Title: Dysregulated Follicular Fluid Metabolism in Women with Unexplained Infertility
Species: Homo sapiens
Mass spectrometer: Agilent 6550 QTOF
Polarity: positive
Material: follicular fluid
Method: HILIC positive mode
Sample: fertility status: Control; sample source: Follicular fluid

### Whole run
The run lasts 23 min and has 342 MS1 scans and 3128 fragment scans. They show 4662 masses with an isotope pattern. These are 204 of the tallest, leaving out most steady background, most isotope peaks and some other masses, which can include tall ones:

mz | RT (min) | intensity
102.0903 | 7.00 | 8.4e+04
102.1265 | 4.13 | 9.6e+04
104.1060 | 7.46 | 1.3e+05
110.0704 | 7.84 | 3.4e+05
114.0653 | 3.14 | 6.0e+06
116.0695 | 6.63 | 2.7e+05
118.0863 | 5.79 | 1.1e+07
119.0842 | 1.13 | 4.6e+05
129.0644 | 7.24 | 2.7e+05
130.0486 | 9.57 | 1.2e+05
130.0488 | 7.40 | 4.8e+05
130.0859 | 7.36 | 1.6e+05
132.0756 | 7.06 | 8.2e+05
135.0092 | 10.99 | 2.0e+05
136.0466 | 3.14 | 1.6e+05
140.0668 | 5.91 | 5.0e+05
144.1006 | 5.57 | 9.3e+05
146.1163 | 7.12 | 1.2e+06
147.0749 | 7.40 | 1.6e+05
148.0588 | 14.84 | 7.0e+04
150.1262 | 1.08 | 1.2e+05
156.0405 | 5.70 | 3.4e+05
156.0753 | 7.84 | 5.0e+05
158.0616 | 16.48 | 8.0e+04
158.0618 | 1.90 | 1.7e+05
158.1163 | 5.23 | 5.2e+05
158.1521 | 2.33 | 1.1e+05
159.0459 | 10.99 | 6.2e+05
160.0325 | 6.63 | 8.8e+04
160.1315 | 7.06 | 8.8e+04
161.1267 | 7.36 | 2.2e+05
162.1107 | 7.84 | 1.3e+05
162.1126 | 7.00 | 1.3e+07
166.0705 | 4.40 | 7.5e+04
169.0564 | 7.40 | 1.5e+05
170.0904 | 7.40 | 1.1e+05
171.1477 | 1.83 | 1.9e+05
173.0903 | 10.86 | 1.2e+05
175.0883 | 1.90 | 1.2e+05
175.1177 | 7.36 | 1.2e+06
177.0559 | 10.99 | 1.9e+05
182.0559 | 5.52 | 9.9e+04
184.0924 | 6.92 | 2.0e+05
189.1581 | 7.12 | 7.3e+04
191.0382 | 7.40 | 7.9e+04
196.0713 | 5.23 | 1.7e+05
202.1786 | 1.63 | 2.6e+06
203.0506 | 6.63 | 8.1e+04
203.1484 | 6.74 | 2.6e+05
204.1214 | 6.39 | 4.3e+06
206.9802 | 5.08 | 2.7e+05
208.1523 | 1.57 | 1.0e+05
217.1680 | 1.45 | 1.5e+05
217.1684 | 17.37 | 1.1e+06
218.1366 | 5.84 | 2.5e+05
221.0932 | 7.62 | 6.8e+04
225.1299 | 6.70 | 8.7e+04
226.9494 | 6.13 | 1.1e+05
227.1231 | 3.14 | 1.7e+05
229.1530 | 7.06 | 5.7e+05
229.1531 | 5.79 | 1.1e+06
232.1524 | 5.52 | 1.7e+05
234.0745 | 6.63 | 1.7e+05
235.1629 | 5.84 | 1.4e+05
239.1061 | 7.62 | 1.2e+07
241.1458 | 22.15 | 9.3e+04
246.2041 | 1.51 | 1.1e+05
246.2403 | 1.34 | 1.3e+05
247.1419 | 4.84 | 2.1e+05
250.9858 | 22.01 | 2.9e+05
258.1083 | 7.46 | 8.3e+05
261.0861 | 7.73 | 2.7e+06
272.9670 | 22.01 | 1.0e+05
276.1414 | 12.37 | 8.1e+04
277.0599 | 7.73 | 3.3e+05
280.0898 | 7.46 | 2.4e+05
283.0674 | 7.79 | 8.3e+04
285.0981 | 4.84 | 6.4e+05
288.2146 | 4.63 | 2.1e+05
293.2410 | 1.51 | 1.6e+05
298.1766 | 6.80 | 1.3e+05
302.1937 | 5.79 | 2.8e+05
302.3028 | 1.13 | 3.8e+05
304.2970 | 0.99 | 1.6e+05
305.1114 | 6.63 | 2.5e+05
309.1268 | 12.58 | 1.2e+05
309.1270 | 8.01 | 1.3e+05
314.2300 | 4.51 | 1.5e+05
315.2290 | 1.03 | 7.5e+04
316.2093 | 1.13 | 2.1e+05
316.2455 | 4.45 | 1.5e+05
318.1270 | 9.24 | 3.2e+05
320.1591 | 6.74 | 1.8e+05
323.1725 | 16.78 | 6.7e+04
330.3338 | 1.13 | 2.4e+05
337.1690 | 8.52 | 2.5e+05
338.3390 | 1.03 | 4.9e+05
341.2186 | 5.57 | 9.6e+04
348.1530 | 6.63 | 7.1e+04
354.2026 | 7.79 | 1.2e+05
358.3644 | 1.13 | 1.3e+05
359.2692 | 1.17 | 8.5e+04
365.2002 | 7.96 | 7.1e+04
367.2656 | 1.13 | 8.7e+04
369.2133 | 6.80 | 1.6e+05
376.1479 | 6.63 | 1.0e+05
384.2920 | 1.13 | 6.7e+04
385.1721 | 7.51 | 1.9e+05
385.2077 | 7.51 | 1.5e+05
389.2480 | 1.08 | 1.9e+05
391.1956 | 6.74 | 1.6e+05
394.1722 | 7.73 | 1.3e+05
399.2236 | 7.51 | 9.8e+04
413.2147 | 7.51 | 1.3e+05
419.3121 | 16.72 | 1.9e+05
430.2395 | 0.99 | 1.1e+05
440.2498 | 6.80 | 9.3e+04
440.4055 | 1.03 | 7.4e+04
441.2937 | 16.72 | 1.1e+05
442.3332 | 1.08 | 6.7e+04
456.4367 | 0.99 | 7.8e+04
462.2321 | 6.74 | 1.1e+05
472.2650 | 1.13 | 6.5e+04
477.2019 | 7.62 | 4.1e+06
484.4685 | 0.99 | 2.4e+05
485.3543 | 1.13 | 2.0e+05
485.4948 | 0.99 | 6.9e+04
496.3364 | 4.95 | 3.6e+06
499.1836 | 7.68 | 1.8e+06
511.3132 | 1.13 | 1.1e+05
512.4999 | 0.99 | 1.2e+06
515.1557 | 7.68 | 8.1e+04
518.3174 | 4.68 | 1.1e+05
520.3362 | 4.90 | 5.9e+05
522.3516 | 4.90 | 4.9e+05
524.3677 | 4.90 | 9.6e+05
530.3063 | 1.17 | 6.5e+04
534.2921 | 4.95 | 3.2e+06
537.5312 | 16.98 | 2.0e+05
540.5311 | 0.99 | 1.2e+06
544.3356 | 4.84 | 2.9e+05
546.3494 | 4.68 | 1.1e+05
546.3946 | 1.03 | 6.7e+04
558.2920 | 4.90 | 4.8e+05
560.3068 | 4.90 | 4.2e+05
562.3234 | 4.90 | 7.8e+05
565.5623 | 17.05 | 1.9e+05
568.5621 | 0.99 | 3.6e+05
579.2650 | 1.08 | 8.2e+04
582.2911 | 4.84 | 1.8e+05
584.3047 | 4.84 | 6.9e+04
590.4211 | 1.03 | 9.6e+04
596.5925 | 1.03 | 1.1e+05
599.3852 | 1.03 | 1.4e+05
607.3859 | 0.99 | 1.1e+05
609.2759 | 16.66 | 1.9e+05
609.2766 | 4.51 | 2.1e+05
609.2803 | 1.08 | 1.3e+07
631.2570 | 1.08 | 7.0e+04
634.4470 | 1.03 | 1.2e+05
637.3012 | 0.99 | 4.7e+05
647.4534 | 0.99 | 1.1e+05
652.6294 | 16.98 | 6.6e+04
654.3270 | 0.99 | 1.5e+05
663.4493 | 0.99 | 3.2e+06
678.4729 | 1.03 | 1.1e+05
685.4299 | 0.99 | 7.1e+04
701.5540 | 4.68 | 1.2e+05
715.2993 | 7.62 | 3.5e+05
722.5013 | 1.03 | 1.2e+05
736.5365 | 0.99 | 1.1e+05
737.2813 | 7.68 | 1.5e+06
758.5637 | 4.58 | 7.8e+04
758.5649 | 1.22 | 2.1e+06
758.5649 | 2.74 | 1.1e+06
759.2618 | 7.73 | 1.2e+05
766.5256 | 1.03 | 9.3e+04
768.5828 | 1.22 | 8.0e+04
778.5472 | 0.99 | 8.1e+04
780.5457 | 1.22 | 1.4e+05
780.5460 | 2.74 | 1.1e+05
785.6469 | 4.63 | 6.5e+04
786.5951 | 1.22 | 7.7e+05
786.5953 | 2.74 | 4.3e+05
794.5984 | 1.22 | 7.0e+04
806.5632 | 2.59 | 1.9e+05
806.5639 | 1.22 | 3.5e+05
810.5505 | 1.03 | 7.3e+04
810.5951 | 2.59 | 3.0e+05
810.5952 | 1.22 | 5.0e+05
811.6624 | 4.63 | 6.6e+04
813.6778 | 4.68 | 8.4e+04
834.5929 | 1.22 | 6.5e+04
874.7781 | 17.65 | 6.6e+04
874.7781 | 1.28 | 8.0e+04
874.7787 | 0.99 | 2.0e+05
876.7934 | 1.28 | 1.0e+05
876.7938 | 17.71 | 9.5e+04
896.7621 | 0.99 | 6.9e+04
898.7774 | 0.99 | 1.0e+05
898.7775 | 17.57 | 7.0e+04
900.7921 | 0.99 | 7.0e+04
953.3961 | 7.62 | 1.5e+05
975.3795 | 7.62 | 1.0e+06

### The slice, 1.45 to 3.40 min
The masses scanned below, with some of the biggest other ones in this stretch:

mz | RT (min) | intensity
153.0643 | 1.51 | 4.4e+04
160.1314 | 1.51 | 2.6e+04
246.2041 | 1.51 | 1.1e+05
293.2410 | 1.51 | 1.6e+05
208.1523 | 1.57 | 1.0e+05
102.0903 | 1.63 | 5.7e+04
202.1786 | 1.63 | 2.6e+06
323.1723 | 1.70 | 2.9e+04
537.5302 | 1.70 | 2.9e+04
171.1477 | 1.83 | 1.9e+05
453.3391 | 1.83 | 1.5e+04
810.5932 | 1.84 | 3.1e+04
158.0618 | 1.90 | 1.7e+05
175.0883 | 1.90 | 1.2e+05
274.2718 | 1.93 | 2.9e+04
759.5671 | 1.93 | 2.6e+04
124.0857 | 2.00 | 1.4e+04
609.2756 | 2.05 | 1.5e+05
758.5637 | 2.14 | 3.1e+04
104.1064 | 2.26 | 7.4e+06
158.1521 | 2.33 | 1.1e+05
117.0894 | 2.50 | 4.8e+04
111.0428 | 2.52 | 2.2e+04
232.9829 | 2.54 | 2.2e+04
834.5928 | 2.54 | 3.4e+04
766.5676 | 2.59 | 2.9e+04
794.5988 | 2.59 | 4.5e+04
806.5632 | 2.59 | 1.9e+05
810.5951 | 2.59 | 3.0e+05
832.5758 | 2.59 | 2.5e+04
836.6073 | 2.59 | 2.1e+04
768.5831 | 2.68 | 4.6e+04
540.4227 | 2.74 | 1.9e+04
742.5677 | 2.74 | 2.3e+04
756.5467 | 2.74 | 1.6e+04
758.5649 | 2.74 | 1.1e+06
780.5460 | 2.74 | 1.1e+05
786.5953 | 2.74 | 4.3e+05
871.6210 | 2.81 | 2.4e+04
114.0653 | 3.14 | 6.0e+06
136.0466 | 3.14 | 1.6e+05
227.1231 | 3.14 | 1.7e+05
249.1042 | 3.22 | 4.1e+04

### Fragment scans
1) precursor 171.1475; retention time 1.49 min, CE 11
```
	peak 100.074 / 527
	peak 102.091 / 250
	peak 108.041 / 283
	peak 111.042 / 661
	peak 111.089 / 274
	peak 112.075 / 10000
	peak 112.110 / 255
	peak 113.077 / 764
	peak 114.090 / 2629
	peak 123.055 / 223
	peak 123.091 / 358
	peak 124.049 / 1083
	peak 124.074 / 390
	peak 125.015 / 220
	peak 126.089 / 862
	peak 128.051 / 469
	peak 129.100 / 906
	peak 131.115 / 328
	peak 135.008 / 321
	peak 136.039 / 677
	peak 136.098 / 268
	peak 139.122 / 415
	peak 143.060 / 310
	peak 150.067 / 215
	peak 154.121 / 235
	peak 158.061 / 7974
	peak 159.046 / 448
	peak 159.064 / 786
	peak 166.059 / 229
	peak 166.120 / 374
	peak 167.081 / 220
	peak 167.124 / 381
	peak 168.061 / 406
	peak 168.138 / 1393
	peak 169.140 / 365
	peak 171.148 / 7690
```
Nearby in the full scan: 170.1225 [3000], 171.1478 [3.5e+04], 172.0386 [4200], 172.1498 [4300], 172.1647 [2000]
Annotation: Losses from the precursor: C3H9N to 112.075.

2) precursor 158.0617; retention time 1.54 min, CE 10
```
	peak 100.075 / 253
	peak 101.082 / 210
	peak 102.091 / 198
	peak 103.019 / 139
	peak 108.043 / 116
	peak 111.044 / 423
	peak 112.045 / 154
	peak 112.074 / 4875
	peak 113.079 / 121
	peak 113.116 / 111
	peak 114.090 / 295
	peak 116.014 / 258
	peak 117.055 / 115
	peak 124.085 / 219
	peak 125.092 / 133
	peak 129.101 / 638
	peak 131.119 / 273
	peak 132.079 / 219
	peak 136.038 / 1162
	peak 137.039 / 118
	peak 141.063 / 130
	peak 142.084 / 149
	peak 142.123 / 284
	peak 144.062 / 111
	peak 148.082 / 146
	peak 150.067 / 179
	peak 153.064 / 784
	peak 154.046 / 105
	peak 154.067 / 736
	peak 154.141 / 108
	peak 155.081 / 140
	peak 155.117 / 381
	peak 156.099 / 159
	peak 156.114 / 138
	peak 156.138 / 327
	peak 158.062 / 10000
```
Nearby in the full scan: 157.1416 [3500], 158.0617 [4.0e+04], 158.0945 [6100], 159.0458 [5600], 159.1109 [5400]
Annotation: Candidate ion formulas, none certain: C7H12NOS+ 0.21.

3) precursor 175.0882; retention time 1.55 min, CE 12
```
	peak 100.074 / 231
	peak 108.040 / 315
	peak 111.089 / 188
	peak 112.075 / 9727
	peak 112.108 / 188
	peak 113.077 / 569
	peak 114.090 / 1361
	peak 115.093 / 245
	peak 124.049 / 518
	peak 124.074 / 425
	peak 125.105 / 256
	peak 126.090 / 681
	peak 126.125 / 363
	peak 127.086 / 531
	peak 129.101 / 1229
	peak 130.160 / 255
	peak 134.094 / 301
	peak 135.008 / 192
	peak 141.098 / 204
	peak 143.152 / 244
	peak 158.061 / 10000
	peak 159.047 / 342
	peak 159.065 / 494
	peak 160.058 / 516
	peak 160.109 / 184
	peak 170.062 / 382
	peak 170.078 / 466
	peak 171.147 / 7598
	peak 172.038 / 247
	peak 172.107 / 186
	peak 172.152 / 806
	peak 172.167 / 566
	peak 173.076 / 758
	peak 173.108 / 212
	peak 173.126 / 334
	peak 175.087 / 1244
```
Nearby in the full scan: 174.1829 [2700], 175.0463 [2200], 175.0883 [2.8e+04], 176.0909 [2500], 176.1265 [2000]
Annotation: Losses from the precursor: NH3 to 158.061. Fragments with one fitting formula: 127.086 C6H11N2O+.

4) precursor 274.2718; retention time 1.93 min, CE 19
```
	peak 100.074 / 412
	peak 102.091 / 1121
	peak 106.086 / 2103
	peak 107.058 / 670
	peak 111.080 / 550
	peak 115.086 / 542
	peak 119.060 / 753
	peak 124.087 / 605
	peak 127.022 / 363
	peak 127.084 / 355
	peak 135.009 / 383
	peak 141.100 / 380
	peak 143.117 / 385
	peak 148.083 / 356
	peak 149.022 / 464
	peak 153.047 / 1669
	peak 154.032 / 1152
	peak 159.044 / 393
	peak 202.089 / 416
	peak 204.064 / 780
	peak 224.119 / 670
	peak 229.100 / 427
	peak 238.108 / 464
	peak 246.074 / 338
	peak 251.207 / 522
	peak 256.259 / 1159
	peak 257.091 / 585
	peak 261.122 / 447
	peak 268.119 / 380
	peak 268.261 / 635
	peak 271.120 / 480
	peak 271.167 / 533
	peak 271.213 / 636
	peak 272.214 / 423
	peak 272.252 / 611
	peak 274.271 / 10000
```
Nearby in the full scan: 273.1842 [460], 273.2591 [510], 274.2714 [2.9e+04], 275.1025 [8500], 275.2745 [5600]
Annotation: Ion formula probably C16H36NO2+.

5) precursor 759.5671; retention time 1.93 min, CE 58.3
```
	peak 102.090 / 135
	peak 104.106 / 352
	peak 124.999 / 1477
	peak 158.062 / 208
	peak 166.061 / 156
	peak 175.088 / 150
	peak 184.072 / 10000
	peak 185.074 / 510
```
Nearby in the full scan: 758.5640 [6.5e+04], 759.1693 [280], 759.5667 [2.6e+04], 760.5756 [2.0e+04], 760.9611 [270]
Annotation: Probably PC 34:2, C42H80NO8P, as [M+H]+. What was isolated is the M+1 isotope of that ion. (p = 0.76)

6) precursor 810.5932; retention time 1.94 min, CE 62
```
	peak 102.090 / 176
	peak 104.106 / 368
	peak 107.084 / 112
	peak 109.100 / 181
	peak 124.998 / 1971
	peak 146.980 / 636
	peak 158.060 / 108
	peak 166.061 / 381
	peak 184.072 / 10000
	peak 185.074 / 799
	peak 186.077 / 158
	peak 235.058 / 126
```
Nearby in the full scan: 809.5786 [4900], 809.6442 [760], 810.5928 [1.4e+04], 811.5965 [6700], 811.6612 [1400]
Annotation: Likely formula C46H84NO8P ([M+H]+, ion C46H85NO8P+). (p = 0.95).
Annotated peaks:
- 184.072 C5H15NO4P+
- 124.998 C2H6O4P+

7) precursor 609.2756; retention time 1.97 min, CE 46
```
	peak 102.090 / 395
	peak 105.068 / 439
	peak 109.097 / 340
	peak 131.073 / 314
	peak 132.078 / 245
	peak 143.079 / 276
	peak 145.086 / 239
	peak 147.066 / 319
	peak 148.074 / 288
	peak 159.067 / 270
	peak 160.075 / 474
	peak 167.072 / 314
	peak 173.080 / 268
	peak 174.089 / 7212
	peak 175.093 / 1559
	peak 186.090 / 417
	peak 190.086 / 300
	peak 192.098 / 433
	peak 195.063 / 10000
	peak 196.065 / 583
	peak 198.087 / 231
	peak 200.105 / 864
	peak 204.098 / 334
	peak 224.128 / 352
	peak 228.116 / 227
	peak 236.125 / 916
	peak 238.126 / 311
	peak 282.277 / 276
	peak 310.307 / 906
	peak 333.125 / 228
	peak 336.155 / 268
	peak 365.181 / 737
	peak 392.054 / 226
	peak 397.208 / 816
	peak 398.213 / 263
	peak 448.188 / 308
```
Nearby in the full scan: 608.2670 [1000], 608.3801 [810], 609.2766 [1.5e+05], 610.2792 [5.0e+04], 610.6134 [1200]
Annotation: [M+H]+ of C33H40N2O9. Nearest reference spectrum Reserpine, COC(=O)C1C2CC3c4[nH]c5cc(OC)ccc5c4CCN3CC2CC(OC(=O)c2cc(OC)c(OC)c(OC)c2)C1OC; the fit is partial, so an isomer is as likely.
Annotated peaks:
- 397.208 C23H29N2O4+
- 365.181 C22H25N2O3+
- 336.155 C21H22NO3+
- 238.126 C9H20NO6+
- 236.125 C13H18NO3+
- 224.128 C12H18NO3+
- 200.105 C13H14NO+
- 195.063 C10H11O4+
- 190.086 C11H12NO2+
- 186.090 C12H12NO+
- 174.089 C11H12NO+
- 160.075 C10H10NO+
- 148.074 C9H10NO+

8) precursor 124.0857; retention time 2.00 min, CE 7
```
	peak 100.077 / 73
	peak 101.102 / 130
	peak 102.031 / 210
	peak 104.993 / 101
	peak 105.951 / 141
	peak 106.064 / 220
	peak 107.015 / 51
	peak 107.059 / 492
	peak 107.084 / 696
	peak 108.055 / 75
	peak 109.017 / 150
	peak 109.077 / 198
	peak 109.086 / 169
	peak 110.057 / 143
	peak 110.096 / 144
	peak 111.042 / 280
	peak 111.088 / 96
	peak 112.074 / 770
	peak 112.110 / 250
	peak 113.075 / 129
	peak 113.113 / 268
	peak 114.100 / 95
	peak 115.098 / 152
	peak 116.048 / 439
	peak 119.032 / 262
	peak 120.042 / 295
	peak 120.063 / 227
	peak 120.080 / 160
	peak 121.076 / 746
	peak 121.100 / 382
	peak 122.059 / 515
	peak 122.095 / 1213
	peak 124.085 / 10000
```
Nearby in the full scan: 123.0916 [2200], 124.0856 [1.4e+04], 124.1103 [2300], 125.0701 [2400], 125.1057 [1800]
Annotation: Losses from the precursor: NH3 to 107.059. Fragments with one fitting formula: 107.084 C8H11+, 107.059 C6H7N2+.

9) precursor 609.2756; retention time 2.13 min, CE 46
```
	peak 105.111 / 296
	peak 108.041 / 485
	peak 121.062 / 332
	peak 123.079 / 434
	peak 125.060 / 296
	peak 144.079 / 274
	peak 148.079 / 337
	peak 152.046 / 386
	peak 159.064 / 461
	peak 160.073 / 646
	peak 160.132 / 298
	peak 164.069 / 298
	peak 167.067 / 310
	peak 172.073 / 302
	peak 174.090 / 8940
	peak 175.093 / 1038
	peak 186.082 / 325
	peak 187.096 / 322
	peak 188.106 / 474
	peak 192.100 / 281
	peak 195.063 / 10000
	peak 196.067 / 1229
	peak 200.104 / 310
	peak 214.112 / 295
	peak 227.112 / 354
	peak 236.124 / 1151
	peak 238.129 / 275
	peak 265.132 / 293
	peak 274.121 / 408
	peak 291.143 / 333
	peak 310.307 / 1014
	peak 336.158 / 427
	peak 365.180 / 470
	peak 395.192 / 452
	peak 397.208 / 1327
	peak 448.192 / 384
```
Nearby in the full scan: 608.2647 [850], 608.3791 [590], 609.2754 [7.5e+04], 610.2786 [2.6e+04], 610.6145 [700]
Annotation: Tentative: Reserpine (C33H40N2O9, [M+H]+), COC(=O)C1C2CC3c4[nH]c5cc(OC)ccc5c4CCN3CC2CC(OC(=O)c2cc(OC)c(OC)c(OC)c2)C1OC, or a close isomer.
Annotated peaks:
- 448.192 C23H30NO8+
- 397.208 C23H29N2O4+
- 395.192 C23H27N2O4+
- 336.158 C21H22NO3+
- 195.063 C10H11O4+
- 192.100 C11H14NO2+
- 188.106 C12H14NO+
- 174.090 C11H12NO+
- 159.064 C7H11O4+
- 144.079 C10H10N+
- 123.079 C8H11O+

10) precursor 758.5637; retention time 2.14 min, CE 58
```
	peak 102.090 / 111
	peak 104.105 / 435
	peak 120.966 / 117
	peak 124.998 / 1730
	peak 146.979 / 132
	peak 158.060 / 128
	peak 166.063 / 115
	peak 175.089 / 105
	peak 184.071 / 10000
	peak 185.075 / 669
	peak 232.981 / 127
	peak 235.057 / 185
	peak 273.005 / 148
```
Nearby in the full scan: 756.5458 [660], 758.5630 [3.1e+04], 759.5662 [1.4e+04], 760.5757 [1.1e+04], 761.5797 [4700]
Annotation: PC 34:2, C42H80NO8P, [M+H]+; phosphatidylcholine by its class-specific fragments.
Annotated peaks:
- 184.071 C5H15NO4P+
- 124.998 C2H6O4P+
- 104.105 C5H14NO+

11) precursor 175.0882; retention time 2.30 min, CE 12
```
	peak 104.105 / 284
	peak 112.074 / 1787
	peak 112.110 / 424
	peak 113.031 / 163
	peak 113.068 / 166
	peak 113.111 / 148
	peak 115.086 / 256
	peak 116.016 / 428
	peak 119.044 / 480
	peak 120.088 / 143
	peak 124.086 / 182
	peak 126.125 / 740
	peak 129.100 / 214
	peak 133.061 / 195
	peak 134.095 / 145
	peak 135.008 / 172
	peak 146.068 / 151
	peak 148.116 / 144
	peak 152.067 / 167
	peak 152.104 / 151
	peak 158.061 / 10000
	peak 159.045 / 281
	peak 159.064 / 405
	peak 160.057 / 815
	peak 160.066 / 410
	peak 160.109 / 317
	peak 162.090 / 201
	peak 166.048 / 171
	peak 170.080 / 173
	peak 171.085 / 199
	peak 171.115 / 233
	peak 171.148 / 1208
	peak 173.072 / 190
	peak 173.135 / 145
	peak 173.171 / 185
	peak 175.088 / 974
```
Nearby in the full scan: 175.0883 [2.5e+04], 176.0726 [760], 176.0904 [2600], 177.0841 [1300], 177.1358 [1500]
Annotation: Candidate ion formulas, none certain: C7H15N2OS+ 0.27. Losses from the precursor: NH3 to 158.061.

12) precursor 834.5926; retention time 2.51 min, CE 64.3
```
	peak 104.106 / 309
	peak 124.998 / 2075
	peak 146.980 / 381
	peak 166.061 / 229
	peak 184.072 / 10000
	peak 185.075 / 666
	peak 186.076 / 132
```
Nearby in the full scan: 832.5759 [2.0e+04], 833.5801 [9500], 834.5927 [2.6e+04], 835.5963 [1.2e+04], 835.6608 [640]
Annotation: [M+H]+ of PC 40:6, C48H84NO8P. (p = 0.97).
Annotated peaks:
- 184.072 C5H15NO4P+
- 124.998 C2H6O4P+

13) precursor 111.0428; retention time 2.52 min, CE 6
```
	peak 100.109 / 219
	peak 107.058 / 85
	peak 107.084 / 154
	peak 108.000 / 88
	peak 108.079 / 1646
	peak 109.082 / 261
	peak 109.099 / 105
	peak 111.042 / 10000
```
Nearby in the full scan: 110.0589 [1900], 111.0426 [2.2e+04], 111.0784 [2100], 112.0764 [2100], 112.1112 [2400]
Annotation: Ion formula probably C6H7O2+. Possibly formed in the source.

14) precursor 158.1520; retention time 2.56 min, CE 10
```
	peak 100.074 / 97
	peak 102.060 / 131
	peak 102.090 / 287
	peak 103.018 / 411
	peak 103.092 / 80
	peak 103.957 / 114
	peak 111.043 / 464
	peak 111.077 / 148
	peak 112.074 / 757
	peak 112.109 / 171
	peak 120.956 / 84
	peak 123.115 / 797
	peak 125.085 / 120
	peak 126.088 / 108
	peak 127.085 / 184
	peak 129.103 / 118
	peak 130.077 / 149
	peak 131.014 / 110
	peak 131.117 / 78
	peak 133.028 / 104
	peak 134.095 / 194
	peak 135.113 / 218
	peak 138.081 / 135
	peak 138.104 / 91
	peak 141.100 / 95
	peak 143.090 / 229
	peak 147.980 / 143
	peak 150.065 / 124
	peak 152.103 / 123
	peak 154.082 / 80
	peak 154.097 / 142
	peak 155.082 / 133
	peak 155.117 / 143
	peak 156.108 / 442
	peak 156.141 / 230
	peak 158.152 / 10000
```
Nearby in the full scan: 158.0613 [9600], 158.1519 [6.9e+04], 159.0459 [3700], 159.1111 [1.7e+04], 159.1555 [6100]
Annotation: Losses from the precursor: H2O + NH3 to 123.115, C4H8 to 102.090.

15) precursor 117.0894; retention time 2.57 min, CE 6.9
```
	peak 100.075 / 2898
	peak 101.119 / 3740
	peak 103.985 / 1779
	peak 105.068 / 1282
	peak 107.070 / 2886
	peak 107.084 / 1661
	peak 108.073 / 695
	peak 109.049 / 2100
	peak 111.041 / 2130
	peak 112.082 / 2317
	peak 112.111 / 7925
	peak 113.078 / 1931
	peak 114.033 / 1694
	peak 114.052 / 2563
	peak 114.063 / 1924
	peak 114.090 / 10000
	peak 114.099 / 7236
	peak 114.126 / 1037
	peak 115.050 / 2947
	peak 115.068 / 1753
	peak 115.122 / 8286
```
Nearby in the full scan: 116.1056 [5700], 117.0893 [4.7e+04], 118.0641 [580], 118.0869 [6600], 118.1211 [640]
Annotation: Not annotated.

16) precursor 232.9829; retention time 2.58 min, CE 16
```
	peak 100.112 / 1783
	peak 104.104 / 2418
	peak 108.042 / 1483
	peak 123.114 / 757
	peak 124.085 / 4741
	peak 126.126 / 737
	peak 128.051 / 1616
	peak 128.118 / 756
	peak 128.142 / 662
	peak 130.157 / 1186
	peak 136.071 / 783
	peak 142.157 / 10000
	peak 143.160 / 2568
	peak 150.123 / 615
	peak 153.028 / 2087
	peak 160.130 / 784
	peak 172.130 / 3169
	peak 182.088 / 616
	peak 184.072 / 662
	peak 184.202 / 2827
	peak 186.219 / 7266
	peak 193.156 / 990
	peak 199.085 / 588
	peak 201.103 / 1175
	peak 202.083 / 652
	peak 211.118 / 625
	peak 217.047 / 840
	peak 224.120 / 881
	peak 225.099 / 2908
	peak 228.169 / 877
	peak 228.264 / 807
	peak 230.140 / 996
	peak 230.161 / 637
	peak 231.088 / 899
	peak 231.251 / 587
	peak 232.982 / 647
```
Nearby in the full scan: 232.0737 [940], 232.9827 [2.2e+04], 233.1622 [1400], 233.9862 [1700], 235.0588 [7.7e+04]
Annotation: Unassigned.

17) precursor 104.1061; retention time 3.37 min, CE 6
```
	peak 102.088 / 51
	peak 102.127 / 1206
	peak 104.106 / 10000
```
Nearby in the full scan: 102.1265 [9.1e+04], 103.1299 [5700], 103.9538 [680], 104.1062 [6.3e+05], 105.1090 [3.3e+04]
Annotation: The ion is C5H14NO+. Possibly formed in the source.

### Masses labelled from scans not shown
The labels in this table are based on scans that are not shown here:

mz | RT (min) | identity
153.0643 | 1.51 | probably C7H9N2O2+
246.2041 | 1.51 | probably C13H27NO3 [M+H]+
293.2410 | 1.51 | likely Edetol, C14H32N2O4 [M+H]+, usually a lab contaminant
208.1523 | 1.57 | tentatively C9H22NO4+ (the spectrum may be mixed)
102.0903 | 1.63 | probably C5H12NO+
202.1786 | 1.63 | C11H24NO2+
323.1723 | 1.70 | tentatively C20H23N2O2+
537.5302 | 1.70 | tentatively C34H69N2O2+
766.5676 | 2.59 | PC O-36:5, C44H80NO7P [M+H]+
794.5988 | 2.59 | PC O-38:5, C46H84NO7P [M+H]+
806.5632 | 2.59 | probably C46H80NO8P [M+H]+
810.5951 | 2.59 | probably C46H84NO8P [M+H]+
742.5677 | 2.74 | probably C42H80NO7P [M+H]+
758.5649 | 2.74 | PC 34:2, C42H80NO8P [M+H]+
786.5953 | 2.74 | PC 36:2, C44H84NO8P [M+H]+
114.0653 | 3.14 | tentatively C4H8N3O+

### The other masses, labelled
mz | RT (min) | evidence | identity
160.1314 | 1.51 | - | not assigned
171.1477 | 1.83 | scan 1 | not assigned
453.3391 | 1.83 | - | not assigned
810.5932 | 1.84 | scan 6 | probably C46H84NO8P [M+H]+
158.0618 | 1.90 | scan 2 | not assigned
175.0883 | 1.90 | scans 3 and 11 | not assigned
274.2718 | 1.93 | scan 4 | tentatively C16H36NO2+
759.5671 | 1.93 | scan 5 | perhaps an isotope peak of C42H81NO8P+
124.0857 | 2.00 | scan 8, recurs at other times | not assigned (perhaps background, or a peak's tail)
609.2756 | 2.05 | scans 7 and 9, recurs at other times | tentatively Reserpine or an isomer, C33H40N2O9 [M+H]+, often an added standard (perhaps background, or a peak's tail)
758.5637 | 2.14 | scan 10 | PC 34:2, C42H80NO8P [M+H]+
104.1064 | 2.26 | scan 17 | probably C5H14NO+
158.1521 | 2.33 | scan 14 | not assigned
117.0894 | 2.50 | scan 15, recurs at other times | not assigned (perhaps background, or a peak's tail)
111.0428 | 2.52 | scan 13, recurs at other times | tentatively C6H7O2+ (perhaps background, or a peak's tail)
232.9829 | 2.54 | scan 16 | not assigned
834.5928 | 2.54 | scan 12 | PC 40:6, C48H84NO8P [M+H]+
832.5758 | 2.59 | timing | probably [M+Na]+ of the molecule that gives 810.5951 (C46H84NO8P)
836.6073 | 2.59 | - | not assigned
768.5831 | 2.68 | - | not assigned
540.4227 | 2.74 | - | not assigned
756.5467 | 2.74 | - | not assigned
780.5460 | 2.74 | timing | probably [M+Na]+ of the molecule that gives 758.5649 (PC 34:2)
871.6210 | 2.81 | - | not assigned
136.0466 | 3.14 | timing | probably [M+Na]+ of the molecule that gives 114.0653 (tentatively C4H7N3O)
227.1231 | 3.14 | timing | probably [2M+H]+ of the molecule that gives 114.0653 (tentatively C4H7N3O)
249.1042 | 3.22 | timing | probably [2M+Na]+ of the molecule that gives 114.0653 (tentatively C4H7N3O)

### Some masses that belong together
- At 2.59 min, 2 masses probably come from one molecule, C46H84NO8P: 810.5951 [M+H]+ and 832.5758 [M+Na]+.
- At 2.74 min, 2 masses probably come from one molecule, PC 34:2 (C42H80NO8P): 758.5649 [M+H]+ and 780.5460 [M+Na]+.
- At 3.14 min, 4 masses probably come from one molecule, C4H7N3O: 114.0653 [M+H]+, 136.0466 [M+Na]+, 227.1231 [2M+H]+ and 249.1042 [2M+Na]+.